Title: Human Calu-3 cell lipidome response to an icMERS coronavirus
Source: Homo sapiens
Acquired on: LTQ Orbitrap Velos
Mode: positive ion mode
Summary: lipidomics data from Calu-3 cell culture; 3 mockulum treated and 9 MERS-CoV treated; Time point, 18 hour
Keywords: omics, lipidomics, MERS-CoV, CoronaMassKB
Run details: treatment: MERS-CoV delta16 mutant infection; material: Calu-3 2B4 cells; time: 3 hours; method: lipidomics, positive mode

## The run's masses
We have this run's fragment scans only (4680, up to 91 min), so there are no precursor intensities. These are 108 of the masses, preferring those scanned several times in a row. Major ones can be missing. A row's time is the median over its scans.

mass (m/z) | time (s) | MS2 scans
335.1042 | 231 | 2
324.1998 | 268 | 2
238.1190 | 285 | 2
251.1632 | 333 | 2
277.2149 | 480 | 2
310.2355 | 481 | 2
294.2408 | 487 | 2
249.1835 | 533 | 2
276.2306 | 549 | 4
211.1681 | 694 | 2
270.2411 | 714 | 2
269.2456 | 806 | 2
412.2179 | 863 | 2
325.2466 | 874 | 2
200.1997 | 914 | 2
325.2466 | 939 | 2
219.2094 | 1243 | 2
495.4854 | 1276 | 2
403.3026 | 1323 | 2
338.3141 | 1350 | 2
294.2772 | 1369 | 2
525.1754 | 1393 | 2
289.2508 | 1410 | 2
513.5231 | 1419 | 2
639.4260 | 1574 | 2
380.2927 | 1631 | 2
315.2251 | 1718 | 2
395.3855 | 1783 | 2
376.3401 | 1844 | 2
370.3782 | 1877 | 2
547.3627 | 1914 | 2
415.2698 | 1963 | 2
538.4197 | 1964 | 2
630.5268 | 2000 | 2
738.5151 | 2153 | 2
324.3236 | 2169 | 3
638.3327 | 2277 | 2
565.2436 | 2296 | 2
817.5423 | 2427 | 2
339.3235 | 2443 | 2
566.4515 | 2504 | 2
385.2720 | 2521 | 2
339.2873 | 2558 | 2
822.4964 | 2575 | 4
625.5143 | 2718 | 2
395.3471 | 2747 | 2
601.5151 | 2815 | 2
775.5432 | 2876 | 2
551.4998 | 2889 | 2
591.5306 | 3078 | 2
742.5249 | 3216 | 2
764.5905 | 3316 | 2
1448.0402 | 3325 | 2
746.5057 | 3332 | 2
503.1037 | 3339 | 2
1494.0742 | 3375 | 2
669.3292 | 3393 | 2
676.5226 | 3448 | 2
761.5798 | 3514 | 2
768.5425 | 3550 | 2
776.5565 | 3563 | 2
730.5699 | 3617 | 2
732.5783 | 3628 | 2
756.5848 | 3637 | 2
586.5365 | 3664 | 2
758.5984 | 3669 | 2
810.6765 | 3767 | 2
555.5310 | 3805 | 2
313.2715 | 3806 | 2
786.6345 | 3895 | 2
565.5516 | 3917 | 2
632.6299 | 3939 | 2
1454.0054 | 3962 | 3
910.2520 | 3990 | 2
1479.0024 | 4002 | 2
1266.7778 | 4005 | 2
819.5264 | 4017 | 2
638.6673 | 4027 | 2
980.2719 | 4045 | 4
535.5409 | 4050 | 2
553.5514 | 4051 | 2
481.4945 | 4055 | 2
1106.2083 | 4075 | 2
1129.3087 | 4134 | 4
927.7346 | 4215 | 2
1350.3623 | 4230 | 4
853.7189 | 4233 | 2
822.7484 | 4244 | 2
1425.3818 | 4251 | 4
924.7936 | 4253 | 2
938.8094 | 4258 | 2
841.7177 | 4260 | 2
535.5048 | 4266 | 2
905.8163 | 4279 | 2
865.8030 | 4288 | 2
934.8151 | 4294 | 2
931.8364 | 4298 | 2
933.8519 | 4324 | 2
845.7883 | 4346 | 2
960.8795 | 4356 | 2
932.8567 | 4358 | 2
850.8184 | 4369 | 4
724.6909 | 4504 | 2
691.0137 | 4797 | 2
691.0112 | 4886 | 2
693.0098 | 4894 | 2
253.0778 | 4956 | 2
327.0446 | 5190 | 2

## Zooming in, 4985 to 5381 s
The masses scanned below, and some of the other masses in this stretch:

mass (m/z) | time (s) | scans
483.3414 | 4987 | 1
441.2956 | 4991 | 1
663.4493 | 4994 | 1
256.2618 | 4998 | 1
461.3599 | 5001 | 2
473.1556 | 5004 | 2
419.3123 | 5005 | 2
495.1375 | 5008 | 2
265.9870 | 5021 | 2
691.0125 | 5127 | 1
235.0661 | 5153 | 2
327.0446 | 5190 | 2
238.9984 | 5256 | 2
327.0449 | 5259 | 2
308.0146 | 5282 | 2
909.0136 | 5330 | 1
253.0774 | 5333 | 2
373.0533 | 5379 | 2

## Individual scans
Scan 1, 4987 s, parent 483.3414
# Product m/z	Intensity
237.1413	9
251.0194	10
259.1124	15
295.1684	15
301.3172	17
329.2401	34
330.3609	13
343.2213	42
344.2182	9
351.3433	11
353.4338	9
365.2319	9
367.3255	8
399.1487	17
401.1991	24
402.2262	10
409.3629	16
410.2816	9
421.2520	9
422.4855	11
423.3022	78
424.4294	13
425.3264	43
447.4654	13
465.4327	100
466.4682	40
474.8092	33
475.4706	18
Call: Best ion formula, uncertain: C29H48NaO4+. This scan alone may not settle the call.

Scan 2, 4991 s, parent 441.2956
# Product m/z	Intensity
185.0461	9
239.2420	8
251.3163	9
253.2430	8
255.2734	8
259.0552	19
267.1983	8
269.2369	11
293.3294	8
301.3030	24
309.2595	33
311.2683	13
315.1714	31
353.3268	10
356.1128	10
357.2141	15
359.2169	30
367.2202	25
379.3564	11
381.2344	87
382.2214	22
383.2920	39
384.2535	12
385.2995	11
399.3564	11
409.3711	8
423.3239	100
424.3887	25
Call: Best ion formula, uncertain: C26H42NaO4+. This ion alone may not settle the call.

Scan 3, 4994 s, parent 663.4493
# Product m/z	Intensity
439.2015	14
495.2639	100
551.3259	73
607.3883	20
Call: Tentatively Tris(2,4-di-tert-butylphenyl)phosphate, CC(C)(C)c1ccc(OP(=O)(Oc2ccc(C(C)(C)C)cc2C(C)(C)C)Oc2ccc(C(C)(C)C)cc2C(C)(C)C)c(C(C)(C)C)c1 (C42H63O4P, [M+H]+). Estimated probability 0.54. Class: Organic phosphoric acids and derivatives.
Annotated peaks:
- 439.2015: C26H32O4P+
- 495.2639: C30H40O4P+
- 551.3259: C34H48O4P+
- 607.3883: C38H56O4P+ (C4H8 lost)
Chance of each structure for C42H63O4P [M+H]+:
- Tris(2,4-di-tert-butylphenyl)phosphate, CC(C)(C)c1ccc(OP(=O)(Oc2ccc(C(C)(C)C)cc2C(C)(C)C)Oc2ccc(C(C)(C)C)cc2C(C)(C)C)c(C(C)(C)C)c1: 0.54
- tris(3,5-ditert-butylphenyl) phosphate, CC(C)(C)c1cc(OP(=O)(Oc2cc(C(C)(C)C)cc(C(C)(C)C)c2)Oc2cc(C(C)(C)C)cc(C(C)(C)C)c2)cc(C(C)(C)C)c1: 0.04
- none of these: 0.42

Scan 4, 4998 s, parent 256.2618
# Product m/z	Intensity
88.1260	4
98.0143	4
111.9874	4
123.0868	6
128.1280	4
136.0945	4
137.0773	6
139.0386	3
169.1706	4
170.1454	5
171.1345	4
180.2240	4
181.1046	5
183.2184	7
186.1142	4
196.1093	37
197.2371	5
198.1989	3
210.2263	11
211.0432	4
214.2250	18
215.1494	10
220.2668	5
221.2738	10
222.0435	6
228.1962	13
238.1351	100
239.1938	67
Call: Best ion formula, uncertain: C16H34NO+. Much of the strong signal is not assigned to this ion.

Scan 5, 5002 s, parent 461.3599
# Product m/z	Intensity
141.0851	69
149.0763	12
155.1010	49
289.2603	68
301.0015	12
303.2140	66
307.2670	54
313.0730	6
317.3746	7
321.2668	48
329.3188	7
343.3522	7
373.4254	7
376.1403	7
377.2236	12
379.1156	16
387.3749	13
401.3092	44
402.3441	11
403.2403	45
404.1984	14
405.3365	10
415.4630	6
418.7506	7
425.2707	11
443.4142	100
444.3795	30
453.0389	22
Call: Best ion formula, uncertain: C29H49O4+. This scan alone may not settle the call. Much of the strong signal is not assigned to this ion.

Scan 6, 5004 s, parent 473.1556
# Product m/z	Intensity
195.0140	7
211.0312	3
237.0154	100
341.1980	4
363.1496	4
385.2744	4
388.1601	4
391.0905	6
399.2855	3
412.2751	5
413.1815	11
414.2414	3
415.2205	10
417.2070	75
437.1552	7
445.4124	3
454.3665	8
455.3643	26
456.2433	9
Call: Best ion formula, uncertain: C23H26ClN4O5+. This scan alone may not settle the call.

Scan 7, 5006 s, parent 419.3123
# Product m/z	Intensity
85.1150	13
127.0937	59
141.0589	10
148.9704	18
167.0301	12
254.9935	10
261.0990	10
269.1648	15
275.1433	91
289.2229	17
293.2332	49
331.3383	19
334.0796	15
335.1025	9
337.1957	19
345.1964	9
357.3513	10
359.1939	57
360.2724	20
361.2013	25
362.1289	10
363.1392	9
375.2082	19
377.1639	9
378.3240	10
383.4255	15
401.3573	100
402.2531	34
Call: Composition C26H43O4+; not identified further. This scan alone may not settle the call. Much of the strong signal is not assigned to this ion.

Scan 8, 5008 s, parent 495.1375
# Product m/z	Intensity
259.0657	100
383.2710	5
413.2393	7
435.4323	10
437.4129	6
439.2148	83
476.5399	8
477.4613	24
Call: Best ion formula, uncertain: C23H25ClN4NaO5+. This ion alone may not settle the call.

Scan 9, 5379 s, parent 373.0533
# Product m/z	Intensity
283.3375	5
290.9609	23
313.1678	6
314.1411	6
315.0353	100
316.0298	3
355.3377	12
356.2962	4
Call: Reads as inorganic or metal-containing ion. This scan alone may not settle the call. Estimated probability 0.78.

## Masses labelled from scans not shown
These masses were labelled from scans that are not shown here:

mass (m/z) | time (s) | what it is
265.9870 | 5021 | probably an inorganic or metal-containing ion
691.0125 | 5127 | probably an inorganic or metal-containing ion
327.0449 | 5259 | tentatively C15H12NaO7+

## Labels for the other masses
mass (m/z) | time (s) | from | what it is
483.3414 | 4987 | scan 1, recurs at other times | tentatively C29H48NaO4+ (perhaps background, or a peak's tail)
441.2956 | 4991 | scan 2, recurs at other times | tentatively C26H42NaO4+ (perhaps background, or a peak's tail)
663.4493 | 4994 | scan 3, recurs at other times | tentatively Tris(2,4-di-tert-butylphenyl)phosphate, C42H63O4P [M+H]+, usually a lab contaminant (perhaps background, or a peak's tail)
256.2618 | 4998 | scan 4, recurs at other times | tentatively C16H34NO+ (the spectrum may be mixed) (perhaps background, or a peak's tail)
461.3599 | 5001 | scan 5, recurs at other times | tentatively C29H49O4+ (the spectrum may be mixed) (perhaps background, or a peak's tail)
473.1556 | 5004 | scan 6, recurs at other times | tentatively C23H26ClN4O5+ (perhaps background, or a peak's tail)
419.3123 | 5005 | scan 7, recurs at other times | probably C26H43O4+ (the spectrum may be mixed) (perhaps background, or a peak's tail)
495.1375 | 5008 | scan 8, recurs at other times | tentatively C23H25ClN4NaO5+ (perhaps background, or a peak's tail)
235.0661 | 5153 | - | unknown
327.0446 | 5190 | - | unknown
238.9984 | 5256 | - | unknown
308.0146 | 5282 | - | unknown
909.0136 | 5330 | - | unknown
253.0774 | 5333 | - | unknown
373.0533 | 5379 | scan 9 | probably an inorganic or metal-containing ion